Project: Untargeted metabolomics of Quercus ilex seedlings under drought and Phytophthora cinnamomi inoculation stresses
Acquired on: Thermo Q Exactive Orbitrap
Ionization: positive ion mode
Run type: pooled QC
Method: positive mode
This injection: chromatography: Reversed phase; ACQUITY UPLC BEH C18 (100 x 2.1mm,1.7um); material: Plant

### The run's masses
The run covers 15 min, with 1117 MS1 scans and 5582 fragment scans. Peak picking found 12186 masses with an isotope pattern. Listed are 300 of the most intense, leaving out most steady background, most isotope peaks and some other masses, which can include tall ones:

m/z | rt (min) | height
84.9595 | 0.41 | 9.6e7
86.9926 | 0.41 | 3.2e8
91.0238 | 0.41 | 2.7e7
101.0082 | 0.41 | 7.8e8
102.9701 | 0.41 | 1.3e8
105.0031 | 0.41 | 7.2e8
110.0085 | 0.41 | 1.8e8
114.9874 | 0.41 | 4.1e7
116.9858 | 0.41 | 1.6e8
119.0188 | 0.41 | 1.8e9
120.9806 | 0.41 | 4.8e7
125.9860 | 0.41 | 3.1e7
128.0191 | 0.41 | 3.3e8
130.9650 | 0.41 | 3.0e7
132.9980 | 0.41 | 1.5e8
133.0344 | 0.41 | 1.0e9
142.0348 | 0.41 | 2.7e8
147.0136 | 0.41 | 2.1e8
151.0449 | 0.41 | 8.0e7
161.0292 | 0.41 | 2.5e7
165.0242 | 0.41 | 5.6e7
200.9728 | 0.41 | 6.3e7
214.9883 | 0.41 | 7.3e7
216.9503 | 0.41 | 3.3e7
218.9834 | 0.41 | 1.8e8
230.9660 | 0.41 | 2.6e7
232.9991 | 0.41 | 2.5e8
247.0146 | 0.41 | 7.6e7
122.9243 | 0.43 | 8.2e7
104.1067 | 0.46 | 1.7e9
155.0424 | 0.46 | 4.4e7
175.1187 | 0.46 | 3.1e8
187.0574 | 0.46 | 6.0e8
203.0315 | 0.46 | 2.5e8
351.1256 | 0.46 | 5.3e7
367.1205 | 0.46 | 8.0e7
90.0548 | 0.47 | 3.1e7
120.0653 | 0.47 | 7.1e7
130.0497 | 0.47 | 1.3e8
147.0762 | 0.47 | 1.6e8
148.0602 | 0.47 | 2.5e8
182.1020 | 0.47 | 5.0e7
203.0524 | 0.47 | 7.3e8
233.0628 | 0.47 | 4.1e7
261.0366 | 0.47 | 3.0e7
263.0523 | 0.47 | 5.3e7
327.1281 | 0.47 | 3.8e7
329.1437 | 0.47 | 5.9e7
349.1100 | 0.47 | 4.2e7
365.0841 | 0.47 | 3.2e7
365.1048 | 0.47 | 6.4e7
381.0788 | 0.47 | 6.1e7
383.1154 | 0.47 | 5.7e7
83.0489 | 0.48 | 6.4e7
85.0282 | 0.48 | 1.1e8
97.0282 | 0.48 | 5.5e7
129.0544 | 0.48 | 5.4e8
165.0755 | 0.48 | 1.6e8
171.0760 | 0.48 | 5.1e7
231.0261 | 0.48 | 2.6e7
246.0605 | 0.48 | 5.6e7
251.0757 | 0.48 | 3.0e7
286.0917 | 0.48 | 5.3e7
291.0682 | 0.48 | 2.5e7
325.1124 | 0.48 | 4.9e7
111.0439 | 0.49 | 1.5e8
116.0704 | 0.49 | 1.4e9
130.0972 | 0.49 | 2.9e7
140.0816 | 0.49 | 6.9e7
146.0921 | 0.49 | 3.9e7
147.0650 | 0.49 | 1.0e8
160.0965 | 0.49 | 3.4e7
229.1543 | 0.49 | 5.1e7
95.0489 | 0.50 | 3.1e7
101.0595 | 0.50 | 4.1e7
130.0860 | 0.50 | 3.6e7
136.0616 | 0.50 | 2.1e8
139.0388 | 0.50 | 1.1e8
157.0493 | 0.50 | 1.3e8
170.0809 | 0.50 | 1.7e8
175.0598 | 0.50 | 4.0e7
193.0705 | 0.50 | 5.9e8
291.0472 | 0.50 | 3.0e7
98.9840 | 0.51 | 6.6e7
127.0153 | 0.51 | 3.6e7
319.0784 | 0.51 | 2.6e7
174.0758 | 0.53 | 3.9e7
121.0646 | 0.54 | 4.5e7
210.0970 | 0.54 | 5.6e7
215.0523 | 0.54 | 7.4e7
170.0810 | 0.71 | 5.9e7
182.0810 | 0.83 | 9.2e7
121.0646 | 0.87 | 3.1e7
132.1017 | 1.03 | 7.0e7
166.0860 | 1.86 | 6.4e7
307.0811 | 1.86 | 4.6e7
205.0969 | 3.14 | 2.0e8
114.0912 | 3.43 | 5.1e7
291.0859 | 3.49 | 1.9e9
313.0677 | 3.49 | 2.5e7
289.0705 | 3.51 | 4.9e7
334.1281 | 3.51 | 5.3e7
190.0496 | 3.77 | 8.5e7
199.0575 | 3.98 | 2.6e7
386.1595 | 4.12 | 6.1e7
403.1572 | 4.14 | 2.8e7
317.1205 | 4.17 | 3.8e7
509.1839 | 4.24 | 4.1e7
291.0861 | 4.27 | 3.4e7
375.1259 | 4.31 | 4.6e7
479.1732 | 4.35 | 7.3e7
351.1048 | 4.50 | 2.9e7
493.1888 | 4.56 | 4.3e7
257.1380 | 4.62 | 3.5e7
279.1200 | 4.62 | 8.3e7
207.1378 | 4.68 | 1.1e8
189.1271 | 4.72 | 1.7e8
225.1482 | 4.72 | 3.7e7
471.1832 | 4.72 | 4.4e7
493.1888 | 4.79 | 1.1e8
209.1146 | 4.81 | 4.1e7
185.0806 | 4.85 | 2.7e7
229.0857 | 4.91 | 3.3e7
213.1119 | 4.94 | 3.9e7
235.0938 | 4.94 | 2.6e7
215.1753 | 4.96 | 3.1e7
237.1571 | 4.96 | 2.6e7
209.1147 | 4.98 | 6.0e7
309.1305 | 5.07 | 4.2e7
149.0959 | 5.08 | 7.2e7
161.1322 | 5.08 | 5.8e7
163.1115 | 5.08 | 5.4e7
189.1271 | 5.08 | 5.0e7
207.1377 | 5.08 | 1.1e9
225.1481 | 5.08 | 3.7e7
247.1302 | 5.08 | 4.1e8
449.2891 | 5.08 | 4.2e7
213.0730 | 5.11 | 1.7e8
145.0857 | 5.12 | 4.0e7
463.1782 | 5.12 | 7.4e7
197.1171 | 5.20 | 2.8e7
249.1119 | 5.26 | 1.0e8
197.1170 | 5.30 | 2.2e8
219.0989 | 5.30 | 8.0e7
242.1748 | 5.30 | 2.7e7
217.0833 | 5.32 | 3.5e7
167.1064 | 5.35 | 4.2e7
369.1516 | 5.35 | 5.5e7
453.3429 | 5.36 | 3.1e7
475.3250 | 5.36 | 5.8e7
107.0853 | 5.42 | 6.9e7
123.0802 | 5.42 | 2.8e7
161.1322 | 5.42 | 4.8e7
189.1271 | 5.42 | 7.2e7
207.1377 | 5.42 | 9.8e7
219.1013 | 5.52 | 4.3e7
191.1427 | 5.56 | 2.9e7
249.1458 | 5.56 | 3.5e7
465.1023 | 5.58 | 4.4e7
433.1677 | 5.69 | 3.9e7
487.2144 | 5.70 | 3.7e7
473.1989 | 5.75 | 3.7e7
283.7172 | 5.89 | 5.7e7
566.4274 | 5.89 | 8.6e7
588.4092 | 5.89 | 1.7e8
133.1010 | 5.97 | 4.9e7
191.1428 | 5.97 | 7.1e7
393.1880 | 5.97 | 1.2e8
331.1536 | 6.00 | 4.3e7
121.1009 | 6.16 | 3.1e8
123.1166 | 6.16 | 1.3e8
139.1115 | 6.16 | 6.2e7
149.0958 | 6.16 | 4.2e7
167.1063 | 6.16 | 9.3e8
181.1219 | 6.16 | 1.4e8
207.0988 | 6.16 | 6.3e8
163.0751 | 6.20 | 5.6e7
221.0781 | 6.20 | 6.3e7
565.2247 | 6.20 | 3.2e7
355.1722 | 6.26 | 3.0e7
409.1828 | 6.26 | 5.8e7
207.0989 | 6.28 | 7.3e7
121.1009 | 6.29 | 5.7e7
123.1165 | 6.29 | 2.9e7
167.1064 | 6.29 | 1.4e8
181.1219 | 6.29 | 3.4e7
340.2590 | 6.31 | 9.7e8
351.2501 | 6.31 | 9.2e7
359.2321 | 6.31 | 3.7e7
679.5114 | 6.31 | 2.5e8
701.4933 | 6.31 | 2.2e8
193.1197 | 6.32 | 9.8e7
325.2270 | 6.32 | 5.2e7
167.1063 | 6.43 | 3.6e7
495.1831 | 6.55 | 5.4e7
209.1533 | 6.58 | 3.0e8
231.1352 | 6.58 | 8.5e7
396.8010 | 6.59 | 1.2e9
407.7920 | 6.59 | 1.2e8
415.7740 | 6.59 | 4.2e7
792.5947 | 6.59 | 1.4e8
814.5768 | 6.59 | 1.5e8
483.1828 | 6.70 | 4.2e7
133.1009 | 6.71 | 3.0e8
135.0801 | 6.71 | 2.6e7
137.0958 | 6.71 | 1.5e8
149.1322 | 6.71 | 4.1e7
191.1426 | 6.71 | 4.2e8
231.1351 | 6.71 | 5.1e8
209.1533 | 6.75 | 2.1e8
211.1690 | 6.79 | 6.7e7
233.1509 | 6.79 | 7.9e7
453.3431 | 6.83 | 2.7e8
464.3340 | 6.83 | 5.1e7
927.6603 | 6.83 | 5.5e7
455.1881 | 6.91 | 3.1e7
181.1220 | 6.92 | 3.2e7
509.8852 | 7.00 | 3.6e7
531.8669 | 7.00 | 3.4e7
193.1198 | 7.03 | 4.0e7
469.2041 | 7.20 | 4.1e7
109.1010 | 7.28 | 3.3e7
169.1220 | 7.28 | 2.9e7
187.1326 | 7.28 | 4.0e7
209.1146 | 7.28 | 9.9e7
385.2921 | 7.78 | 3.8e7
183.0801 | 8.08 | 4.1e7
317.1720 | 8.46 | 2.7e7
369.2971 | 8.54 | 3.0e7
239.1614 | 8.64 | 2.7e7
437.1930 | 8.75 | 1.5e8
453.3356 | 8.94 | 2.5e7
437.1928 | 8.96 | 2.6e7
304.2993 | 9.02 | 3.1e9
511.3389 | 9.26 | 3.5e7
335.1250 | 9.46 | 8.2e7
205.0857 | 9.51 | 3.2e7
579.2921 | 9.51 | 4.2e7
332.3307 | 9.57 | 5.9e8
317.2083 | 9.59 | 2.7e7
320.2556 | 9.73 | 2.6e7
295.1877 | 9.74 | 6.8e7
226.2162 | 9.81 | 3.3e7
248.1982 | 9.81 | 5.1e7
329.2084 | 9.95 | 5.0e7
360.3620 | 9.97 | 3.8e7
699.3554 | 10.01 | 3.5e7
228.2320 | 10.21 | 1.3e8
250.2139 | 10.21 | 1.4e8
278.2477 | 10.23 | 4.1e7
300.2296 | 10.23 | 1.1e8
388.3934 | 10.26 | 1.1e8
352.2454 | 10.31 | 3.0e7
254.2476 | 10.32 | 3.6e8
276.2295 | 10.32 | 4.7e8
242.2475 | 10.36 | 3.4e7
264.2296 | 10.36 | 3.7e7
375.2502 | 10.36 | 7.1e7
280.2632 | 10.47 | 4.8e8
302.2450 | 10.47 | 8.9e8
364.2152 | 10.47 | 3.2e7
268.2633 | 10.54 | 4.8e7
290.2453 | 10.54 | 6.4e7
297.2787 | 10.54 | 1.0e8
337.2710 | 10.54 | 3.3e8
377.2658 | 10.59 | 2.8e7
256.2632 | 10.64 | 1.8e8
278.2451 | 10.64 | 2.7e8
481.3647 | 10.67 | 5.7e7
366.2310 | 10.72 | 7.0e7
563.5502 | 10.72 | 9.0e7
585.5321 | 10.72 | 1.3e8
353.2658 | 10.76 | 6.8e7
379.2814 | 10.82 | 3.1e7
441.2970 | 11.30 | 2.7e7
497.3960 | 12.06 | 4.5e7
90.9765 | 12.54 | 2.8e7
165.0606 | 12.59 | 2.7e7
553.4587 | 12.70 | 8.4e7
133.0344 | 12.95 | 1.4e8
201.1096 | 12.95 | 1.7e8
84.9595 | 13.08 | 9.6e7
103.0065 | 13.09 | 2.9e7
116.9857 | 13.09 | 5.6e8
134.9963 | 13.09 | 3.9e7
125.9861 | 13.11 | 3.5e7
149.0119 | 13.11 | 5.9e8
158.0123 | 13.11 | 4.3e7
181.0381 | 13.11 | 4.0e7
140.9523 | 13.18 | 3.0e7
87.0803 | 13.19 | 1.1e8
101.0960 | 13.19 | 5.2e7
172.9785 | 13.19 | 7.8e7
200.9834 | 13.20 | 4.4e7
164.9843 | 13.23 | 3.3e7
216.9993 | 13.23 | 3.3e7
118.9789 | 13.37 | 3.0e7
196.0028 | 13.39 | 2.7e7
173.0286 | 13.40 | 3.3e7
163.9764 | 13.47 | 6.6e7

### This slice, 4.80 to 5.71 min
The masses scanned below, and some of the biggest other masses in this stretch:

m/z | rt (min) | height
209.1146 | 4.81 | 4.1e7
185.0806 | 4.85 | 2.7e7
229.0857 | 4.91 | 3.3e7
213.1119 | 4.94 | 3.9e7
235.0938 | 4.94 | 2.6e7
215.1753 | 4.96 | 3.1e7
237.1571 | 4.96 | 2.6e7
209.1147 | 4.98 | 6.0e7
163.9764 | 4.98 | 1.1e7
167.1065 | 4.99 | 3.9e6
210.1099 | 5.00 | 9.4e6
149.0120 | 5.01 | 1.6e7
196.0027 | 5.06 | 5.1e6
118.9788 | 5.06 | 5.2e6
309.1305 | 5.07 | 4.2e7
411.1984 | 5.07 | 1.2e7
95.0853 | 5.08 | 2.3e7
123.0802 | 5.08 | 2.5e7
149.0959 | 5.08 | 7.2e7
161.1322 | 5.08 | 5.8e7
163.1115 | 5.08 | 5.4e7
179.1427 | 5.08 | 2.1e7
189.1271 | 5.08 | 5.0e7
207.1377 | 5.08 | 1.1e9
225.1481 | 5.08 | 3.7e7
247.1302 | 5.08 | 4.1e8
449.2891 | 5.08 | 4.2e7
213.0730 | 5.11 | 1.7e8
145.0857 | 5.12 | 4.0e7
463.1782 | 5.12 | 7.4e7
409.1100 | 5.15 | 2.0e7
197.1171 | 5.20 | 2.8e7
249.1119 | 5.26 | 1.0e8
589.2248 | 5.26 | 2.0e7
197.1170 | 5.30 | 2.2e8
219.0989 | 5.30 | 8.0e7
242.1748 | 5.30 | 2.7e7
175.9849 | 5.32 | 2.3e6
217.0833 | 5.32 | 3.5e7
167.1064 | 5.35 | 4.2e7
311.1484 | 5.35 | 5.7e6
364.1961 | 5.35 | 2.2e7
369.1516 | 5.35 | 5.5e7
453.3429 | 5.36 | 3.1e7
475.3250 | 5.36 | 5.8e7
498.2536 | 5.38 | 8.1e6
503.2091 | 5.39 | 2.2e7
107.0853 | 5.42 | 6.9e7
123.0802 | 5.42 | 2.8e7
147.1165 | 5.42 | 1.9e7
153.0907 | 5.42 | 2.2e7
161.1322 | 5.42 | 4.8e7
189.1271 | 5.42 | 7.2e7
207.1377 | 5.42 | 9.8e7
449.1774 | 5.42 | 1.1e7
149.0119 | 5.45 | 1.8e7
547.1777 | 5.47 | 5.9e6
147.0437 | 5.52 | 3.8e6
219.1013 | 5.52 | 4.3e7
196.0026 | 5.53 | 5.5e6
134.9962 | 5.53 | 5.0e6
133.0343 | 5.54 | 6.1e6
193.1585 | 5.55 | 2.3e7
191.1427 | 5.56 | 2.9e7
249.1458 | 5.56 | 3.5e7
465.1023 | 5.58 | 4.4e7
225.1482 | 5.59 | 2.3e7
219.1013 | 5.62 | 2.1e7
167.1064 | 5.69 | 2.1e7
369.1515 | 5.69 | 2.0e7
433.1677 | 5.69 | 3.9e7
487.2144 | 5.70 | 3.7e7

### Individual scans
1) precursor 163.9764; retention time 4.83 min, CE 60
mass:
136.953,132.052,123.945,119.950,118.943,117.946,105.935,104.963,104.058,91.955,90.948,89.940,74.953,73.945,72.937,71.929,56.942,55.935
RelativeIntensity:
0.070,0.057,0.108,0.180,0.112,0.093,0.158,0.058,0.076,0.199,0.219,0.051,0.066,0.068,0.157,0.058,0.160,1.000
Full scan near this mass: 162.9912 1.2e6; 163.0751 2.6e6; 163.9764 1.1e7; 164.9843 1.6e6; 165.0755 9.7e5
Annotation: Likely inorganic or metal-containing ion.

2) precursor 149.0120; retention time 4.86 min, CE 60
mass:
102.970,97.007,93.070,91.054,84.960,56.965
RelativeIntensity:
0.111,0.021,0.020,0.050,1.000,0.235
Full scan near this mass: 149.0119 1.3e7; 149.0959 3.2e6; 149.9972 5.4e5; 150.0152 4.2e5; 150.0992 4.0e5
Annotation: Probably not a sample metabolite as such: calcium adduct ion, CaC3H9O4+.

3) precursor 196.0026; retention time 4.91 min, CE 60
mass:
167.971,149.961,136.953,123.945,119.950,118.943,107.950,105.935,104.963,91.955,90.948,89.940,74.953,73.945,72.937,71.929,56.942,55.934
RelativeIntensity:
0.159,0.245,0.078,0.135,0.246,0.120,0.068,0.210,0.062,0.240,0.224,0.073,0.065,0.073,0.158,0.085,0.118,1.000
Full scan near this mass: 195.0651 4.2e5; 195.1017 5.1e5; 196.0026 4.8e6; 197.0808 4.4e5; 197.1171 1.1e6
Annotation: Likely inorganic or metal-containing ion.

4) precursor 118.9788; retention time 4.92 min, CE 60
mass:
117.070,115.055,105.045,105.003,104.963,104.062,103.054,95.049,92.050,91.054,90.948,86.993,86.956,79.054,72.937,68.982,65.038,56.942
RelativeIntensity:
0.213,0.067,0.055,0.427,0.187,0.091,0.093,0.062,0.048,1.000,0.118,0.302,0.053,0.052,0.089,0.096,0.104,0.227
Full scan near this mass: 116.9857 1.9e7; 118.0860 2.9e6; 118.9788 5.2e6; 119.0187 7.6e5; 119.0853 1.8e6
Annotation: Mass differences fit C2H4 to 90.948.

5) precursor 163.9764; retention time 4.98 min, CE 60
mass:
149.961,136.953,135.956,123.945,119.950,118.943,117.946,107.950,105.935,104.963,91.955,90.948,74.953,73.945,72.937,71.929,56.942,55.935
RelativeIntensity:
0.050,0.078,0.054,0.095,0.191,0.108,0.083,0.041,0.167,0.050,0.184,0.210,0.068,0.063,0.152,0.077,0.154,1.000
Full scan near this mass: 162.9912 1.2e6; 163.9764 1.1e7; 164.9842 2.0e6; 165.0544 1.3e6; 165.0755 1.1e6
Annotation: Likely inorganic or metal-containing ion.

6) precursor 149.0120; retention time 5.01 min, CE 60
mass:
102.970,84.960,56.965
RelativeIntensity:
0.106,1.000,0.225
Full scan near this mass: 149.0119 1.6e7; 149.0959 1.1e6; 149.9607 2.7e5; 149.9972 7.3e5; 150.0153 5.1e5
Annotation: Probably not a sample metabolite as such: calcium adduct ion, CaC3H9O4+.

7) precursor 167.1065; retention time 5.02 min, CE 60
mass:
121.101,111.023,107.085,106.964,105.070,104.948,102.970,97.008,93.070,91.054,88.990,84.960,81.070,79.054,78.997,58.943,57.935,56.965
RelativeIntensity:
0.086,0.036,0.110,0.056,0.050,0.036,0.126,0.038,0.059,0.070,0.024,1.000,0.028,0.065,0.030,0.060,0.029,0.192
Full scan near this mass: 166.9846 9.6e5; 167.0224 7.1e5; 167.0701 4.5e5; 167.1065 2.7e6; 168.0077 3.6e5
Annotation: Likely formula C10H14O2 ([M+H]+, ion C10H15O2+). Much of the strong signal is not assigned to this ion. The spectrum may be mixed.

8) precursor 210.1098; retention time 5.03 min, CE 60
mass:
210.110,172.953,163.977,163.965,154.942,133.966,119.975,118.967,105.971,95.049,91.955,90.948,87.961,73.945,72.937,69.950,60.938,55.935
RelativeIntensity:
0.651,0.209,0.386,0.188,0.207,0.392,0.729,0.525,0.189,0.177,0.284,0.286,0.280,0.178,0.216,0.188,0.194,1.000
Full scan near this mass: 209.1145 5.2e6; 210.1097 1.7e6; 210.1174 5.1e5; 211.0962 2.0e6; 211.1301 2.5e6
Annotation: Composition C9H17NNaO3+; not identified further. Another ion of the same compound would help confirm this. Much of the strong signal is not assigned to this ion.

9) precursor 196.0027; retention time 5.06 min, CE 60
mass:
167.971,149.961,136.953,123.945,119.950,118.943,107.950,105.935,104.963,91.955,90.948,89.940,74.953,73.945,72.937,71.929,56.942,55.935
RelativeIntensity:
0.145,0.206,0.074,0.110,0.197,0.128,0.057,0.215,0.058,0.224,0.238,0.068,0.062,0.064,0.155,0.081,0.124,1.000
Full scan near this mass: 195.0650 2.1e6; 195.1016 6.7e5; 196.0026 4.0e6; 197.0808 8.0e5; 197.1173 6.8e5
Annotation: Likely inorganic or metal-containing ion.

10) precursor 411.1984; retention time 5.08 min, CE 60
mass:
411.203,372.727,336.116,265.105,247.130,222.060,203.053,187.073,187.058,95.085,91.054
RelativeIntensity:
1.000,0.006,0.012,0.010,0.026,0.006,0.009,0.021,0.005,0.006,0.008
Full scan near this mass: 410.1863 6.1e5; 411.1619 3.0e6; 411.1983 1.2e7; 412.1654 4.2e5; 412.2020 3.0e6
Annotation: Low-mass fragments fit 95.085 C7H11+, 91.054 C7H7+.

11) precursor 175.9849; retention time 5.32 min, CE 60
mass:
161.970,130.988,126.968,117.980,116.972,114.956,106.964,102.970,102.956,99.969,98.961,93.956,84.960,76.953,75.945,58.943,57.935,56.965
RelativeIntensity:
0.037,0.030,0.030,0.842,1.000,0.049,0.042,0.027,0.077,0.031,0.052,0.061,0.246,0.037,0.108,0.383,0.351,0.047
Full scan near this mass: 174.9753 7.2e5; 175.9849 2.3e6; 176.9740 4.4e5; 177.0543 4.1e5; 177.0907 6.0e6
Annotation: Likely inorganic or metal-containing ion.

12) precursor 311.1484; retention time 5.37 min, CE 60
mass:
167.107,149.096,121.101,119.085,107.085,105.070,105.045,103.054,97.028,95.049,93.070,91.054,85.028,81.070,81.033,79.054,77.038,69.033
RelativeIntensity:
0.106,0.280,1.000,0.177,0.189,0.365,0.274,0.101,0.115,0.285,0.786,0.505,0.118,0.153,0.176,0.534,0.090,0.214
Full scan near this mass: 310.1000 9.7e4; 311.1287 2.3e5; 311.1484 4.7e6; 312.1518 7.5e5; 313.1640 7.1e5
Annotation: Composition C16H23O6+; not identified further.
Fragment ions: m/z 69.033 C4H5O+ | m/z 77.038 C6H5+ | m/z 79.054 C6H7+ | m/z 81.033 C5H5O+ | m/z 81.070 C6H9+ | m/z 85.028 C4H5O2+ | m/z 91.054 C7H7+ | m/z 93.070 C7H9+ | m/z 95.049 C6H7O+ | m/z 97.028 C5H5O2+ | m/z 103.054 C8H7+ | m/z 105.070 C8H9+ | m/z 107.085 C8H11+ | m/z 119.085 C9H11+ | m/z 121.101 C9H13+ | m/z 149.096 C10H13O+ | m/z 167.107 C10H15O2+

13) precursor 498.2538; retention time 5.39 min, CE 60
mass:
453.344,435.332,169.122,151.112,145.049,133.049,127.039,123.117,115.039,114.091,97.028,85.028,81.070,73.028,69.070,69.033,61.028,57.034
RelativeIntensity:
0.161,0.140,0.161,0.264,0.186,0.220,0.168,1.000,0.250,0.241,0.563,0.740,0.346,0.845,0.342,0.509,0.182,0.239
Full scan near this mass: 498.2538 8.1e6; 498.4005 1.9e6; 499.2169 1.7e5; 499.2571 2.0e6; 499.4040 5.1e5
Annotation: Composition C21H40NO12+; not identified further.
Fragment ions: m/z 57.034 C3H5O+ | m/z 61.028 C2H5O2+ | m/z 69.033 C4H5O+ | m/z 69.070 C5H9+ | m/z 73.028 C3H5O2+ | m/z 81.070 C6H9+ | m/z 85.028 C4H5O2+ | m/z 97.028 C5H5O2+ | m/z 115.039 C5H7O3+ | m/z 123.117 C9H15+ | m/z 127.039 C6H7O3+ | m/z 133.049 C5H9O4+ | m/z 145.049 C6H9O4+ | m/z 151.112 C10H15O+ | m/z 169.122 C10H17O2+

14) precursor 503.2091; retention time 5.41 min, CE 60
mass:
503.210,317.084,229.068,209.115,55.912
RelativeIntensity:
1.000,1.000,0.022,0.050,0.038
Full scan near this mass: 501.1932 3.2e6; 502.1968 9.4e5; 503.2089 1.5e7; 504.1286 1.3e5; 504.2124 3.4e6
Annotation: Likely formula C21H36O12 ([M+Na]+, ion C21H36NaO12+).
Fragment ions: m/z 209.115 C10H18NaO3+ | m/z 317.084 C11H18NaO9+ | m/z 503.210 precursor

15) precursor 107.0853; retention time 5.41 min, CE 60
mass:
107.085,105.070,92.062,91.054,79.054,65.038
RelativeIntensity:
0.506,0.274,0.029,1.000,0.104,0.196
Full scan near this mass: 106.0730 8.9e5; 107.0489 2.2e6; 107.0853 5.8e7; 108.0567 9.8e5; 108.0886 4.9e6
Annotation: Composition C8H11+; not identified further.
Fragment ions: m/z 65.038 C5H5+ loss of C3H6 | m/z 79.054 C6H7+ loss of C2H4 | m/z 91.054 C7H7+ loss of CH4 | m/z 107.085 precursor

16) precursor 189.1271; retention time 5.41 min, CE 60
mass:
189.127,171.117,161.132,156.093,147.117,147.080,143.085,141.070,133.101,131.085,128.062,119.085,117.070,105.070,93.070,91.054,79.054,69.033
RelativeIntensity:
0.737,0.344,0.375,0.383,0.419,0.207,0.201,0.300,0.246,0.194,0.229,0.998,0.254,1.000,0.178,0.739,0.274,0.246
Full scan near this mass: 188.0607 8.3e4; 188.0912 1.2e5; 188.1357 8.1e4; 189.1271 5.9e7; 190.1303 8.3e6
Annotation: Composition C13H17O+; not identified further.
Fragment ions: m/z 69.033 C4H5O+ | m/z 79.054 C6H7+ | m/z 91.054 C7H7+ loss of C6H10O | m/z 93.070 C7H9+ loss of C6H8O | m/z 105.070 C8H9+ loss of C5H8O | m/z 117.070 C9H9+ loss of C4H8O | m/z 119.085 C9H11+ loss of C4H6O | m/z 128.062 C10H8+• | m/z 131.085 C10H11+ loss of C3H6O | m/z 133.101 C10H13+ loss of C3H4O | m/z 141.070 C11H9+ | m/z 143.085 C11H11+ loss of C2H6O | m/z 147.080 C10H11O+ loss of C3H6 | m/z 147.117 C11H15+ loss of C2H2O | m/z 156.093 C12H12+• | m/z 161.132 C12H17+ loss of CO | m/z 171.117 C13H15+ loss of H2O | m/z 189.127 precursor

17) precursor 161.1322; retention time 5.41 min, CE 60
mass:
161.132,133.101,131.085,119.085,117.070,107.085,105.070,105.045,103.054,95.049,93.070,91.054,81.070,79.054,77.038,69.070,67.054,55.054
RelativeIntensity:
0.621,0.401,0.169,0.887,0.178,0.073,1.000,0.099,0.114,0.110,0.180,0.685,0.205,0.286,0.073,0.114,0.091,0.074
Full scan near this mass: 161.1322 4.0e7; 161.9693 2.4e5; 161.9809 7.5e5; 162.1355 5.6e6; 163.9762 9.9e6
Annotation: Elutes with scan 16, whose fragments include this mass, so it may be a piece broken off in the ion source. From this scan alone: Composition C12H17+; not identified further.
Fragment ions: m/z 55.054 C4H7+ | m/z 67.054 C5H7+ loss of C7H10 | m/z 69.070 C5H9+ loss of C7H8 | m/z 77.038 C6H5+ loss of C6H12 | m/z 79.054 C6H7+ loss of C6H10 | m/z 81.070 C6H9+ loss of C6H8 | m/z 91.054 C7H7+ loss of C5H10 | m/z 93.070 C7H9+ loss of C5H8 | m/z 103.054 C8H7+ loss of C4H10 | m/z 105.070 C8H9+ loss of C4H8 | m/z 107.085 C8H11+ loss of C4H6 | m/z 117.070 C9H9+ loss of C3H8 | m/z 119.085 C9H11+ loss of C3H6 | m/z 131.085 C10H11+ loss of C2H6 | m/z 133.101 C10H13+ loss of C2H4 | m/z 161.132 precursor

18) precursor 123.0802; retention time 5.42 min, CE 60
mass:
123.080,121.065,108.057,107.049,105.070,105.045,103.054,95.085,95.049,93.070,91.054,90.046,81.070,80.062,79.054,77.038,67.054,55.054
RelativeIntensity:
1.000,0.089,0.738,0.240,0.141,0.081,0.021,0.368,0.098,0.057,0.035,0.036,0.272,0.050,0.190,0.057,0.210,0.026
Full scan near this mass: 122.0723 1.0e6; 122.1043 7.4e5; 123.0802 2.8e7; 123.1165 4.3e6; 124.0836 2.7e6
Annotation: Composition C8H11O+; not identified further.
Fragment ions: m/z 67.054 C5H7+ loss of C3H4O | m/z 77.038 C6H5+ loss of C2H6O | m/z 79.054 C6H7+ loss of C2H4O | m/z 81.070 C6H9+ loss of C2H2O | m/z 91.054 C7H7+ loss of CH4O | m/z 93.070 C7H9+ loss of CH2O | m/z 95.049 C6H7O+ loss of C2H4 | m/z 95.085 C7H11+ loss of CO | m/z 105.070 C8H9+ loss of H2O | m/z 107.049 C7H7O+ loss of CH4 | m/z 108.057 C7H8O+• | m/z 123.080 precursor

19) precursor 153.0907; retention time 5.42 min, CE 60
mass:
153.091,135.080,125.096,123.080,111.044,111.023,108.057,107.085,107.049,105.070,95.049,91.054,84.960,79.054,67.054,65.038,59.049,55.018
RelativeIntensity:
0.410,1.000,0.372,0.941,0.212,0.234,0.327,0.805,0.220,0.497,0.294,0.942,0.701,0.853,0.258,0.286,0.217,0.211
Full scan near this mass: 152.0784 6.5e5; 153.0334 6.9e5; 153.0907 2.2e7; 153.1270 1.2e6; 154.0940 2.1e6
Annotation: Composition C9H13O2+; not identified further.
Fragment ions: m/z 55.018 C3H3O+ loss of C6H10O | m/z 59.049 C3H7O+ loss of C6H6O | m/z 65.038 C5H5+ loss of C4H8O2 | m/z 67.054 C5H7+ loss of C4H6O2 | m/z 79.054 C6H7+ loss of C3H6O2 | m/z 91.054 C7H7+ loss of C2H6O2 | m/z 95.049 C6H7O+ loss of C3H6O | m/z 105.070 C8H9+ loss of CH4O2 | m/z 107.049 C7H7O+ loss of C2H6O | m/z 107.085 C8H11+ loss of CH2O2 | m/z 108.057 C7H8O+• | m/z 111.044 C6H7O2+ loss of C3H6 | m/z 123.080 C8H11O+ loss of CH2O | m/z 125.096 C8H13O+ loss of CO | m/z 135.080 C9H11O+ loss of H2O | m/z 153.091 precursor

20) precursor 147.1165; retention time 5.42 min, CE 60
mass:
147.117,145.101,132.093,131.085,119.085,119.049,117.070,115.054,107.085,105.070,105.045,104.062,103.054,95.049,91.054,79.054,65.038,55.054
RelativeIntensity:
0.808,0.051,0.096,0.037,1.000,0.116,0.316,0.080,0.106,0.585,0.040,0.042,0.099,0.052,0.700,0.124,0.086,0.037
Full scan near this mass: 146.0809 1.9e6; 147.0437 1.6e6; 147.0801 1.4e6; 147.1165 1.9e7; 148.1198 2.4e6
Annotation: Elutes with scan 16, which has this ion among its fragments, so it may be a piece formed before the scan. Going by this scan only: Composition C11H15+; not identified further.
Fragment ions: m/z 65.038 C5H5+ loss of C6H10 | m/z 79.054 C6H7+ loss of C5H8 | m/z 91.054 C7H7+ loss of C4H8 | m/z 103.054 C8H7+ loss of C3H8 | m/z 105.070 C8H9+ loss of C3H6 | m/z 107.085 C8H11+ loss of C3H4 | m/z 117.070 C9H9+ loss of C2H6 | m/z 119.085 C9H11+ loss of C2H4 | m/z 147.117 precursor

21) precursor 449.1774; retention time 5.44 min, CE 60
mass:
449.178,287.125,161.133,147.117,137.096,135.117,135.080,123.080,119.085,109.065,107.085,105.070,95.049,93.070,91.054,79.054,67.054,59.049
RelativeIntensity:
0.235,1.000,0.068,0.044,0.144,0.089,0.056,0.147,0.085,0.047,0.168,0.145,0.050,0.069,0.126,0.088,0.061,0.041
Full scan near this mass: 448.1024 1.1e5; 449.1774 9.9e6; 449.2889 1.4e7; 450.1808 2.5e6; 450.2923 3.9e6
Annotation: Likely formula C21H30O9 ([M+Na]+, ion C21H30NaO9+).
Fragment ions: m/z 59.049 C3H7O+ | m/z 67.054 C5H7+ | m/z 79.054 C6H7+ | m/z 91.054 C7H7+ | m/z 93.070 C7H9+ | m/z 95.049 C6H7O+ | m/z 105.070 C8H9+ | m/z 107.085 C8H11+ | m/z 109.065 C7H9O+ | m/z 119.085 C9H11+ | m/z 123.080 C8H11O+ | m/z 135.080 C9H11O+ | m/z 135.117 C10H15+ | m/z 137.096 C9H13O+ | m/z 147.117 C11H15+ | m/z 161.133 C12H17+ | m/z 287.125 C15H20NaO4+ | m/z 449.178 precursor

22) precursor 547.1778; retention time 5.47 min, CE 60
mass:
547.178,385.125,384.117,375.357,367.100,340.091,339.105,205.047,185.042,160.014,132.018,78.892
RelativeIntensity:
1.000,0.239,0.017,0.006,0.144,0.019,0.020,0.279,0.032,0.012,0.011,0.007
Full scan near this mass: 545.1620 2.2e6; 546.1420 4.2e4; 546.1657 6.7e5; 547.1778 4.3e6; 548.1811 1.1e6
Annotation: Likely formula C25H32O12 ([M+Na]+, ion C25H32NaO12+).
Fragment ions: m/z 185.042 C6H10NaO5+ | m/z 205.047 C9H10NaO4+ | m/z 339.105 C14H20NaO8+ | m/z 367.100 C15H20NaO9+ | m/z 385.125 C19H22NaO7+ | m/z 547.178 precursor

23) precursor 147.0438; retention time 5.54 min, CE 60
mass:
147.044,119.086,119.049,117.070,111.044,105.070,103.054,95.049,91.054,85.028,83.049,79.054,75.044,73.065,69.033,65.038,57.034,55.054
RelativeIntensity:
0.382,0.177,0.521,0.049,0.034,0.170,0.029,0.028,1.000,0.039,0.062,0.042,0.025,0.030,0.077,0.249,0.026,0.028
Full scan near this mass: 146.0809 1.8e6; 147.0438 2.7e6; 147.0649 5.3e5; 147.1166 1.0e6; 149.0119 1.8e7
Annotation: Composition C9H7O2+; not identified further. A better scan would help confirm this.
Fragment ions: m/z 65.038 C5H5+ loss of C4H2O2 | m/z 91.054 C7H7+ loss of C2O2 | m/z 119.049 C8H7O+ loss of CO | m/z 147.044 precursor

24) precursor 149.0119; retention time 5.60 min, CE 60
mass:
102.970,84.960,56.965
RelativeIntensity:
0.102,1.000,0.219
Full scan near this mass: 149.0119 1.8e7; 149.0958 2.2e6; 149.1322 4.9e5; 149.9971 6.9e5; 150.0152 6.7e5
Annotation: Probably not a sample metabolite as such: calcium adduct ion, CaC3H9O4+.

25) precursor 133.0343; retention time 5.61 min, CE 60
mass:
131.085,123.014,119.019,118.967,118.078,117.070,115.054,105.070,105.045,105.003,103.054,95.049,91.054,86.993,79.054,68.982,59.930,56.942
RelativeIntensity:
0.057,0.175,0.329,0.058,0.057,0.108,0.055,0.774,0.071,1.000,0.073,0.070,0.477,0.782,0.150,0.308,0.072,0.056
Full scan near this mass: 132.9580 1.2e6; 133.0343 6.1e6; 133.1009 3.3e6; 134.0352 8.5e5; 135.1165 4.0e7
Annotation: Probably not a sample metabolite as such: magnesium adduct ion, MgC3H9O4+.

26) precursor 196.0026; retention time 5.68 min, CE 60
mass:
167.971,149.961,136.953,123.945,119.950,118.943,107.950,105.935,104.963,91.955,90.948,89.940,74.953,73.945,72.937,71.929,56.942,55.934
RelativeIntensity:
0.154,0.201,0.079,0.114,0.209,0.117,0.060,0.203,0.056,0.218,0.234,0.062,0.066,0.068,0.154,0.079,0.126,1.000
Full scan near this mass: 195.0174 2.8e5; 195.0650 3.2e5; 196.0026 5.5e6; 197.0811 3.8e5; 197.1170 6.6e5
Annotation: Likely inorganic or metal-containing ion.

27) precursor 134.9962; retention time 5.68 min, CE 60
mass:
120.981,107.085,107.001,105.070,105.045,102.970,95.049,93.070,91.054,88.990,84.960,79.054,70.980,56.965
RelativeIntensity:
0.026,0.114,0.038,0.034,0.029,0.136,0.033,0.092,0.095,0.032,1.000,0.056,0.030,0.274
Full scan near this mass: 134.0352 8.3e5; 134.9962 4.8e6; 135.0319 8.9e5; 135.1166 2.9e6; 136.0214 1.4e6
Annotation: Probably not a sample metabolite as such: calcium adduct ion, CaC2H7O4+. The spectrum may be mixed.

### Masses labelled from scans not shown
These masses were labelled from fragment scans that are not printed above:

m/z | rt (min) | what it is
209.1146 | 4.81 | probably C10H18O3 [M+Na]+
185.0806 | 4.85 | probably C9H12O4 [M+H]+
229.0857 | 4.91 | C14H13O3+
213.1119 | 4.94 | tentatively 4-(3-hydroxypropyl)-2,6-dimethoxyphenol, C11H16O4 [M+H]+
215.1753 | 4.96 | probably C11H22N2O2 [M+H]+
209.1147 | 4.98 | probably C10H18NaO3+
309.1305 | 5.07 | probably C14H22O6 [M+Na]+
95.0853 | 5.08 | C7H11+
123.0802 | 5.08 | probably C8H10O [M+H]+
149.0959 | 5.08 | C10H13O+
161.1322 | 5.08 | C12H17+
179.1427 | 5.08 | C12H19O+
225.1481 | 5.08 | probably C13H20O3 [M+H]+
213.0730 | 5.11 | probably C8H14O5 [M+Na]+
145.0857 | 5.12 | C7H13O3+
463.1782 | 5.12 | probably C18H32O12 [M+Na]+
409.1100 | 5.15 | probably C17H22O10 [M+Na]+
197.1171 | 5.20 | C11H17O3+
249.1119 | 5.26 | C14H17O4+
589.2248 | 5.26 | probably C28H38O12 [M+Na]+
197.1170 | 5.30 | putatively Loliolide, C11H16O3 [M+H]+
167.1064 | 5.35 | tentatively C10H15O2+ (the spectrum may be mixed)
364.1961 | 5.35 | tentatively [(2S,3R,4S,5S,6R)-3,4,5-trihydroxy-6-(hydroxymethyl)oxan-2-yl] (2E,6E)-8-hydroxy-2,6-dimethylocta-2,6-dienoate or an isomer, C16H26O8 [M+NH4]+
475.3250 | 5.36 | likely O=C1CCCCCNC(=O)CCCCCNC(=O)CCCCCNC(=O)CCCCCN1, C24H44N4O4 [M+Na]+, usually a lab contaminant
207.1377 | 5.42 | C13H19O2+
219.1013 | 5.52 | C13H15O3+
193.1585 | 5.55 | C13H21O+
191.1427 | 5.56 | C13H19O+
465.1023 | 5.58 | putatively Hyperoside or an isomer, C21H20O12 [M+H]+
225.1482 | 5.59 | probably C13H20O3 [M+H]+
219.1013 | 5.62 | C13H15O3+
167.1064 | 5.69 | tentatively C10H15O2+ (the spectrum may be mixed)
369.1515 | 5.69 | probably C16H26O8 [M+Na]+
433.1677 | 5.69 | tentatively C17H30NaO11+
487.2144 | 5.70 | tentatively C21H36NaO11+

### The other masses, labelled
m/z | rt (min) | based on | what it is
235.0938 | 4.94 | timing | probably [M+Na]+ of the molecule that gives 213.1119 (tentatively 4-(3-hydroxypropyl)-2,6-dimethoxyphenol)
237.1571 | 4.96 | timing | probably [M+Na]+ of the molecule that gives 215.1753 (C11H22N2O2)
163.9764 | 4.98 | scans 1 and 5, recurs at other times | probably an inorganic or metal-containing ion (perhaps background, or a peak's tail)
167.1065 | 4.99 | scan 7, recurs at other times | probably C10H14O2 [M+H]+ (the spectrum may be mixed) (perhaps background, or a peak's tail)
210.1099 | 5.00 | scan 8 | probably C9H17NNaO3+ (the spectrum may be mixed)
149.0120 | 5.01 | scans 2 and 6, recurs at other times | probably a calcium adduct ion (perhaps background, or a peak's tail)
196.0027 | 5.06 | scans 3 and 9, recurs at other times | probably an inorganic or metal-containing ion (perhaps background, or a peak's tail)
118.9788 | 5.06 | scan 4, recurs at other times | unknown (perhaps background, or a peak's tail)
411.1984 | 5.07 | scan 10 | unknown
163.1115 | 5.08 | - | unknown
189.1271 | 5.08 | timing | probably [M+H-2H2O]+ of the molecule that gives 225.1481 (C13H20O3)
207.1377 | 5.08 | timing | probably [M+H-H2O]+ of the molecule that gives 225.1481 (C13H20O3)
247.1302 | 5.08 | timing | probably [M+Na]+ of the molecule that gives 225.1481 (C13H20O3)
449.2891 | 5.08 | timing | probably [2M+H]+ of the molecule that gives 225.1481 (C13H20O3)
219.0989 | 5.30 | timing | probably [M+Na]+ of the molecule that gives 197.1170 (putatively Loliolide)
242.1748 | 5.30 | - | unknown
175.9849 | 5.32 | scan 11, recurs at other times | probably an inorganic or metal-containing ion (perhaps background, or a peak's tail)
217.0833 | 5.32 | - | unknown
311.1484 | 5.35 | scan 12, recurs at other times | C16H23O6+ (perhaps background, or a peak's tail)
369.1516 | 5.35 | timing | probably [M+Na]+ of the molecule that gives 364.1961 (C16H26O8)
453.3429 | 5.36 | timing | probably [M+H]+ of the molecule that gives 475.3250 (likely O=C1CCCCCNC(=O)CCCCCNC(=O)CCCCCNC(=O)CCCCCN1), usually a lab contaminant
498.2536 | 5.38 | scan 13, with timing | probably [M+NH4]+ of the molecule that gives 503.2091 (C21H36O12)
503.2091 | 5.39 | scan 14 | probably C21H36O12 [M+Na]+
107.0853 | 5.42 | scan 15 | C8H11+
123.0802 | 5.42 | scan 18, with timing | C8H11O+, probably an in-source fragment of the molecule that gives 153.0907 (C9H13O2+)
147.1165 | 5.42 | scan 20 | C11H15+
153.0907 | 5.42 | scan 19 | C9H13O2+
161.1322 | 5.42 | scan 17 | C12H17+
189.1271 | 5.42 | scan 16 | C13H17O+
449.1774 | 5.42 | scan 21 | probably C21H30O9 [M+Na]+
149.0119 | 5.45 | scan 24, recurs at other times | probably a calcium adduct ion (perhaps background, or a peak's tail)
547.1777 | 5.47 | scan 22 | probably C25H32O12 [M+Na]+
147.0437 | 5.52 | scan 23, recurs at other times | probably C9H7O2+ (perhaps background, or a peak's tail)
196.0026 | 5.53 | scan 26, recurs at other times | probably an inorganic or metal-containing ion (perhaps background, or a peak's tail)
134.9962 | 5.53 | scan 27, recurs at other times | probably a calcium adduct ion (perhaps background, or a peak's tail)
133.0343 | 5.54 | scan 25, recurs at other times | probably a magnesium adduct ion (perhaps background, or a peak's tail)
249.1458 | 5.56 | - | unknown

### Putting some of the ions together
- At 4.94 min, 2 masses probably come from one molecule, tentatively 4-(3-hydroxypropyl)-2,6-dimethoxyphenol (C11H16O4): 213.1119 [M+H]+ and 235.0938 [M+Na]+.
- At 4.96 min, 2 masses probably come from one molecule, C11H22N2O2: 215.1753 [M+H]+ and 237.1571 [M+Na]+.
- At 5.08 min, 5 masses probably come from one molecule, C13H20O3: 225.1481 [M+H]+, 247.1302 [M+Na]+, 207.1377 [M+H-H2O]+, 189.1271 [M+H-2H2O]+ and 449.2891 [2M+H]+.
- At 5.30 min, 2 masses probably come from one molecule, putatively Loliolide (C11H16O3): 197.1170 [M+H]+ and 219.0989 [M+Na]+.
- At 5.35 min, 2 masses probably come from one molecule, tentatively [(2S,3R,4S,5S,6R)-3,4,5-trihydroxy-6-(hydroxymethyl)oxan-2-yl] (2E,6E)-8-hydroxy-2,6-dimethylocta-2,6-dienoate or an isomer (C16H26O8): 364.1961 [M+NH4]+ and 369.1516 [M+Na]+.
- At 5.36 min, 2 masses probably come from one molecule, likely O=C1CCCCCNC(=O)CCCCCNC(=O)CCCCCNC(=O)CCCCCN1 (C24H44N4O4), usually a lab contaminant: 475.3250 [M+Na]+ and 453.3429 [M+H]+.
- At 5.39 min, 2 masses probably come from one molecule, C21H36O12: 503.2091 [M+Na]+ and 498.2536 [M+NH4]+.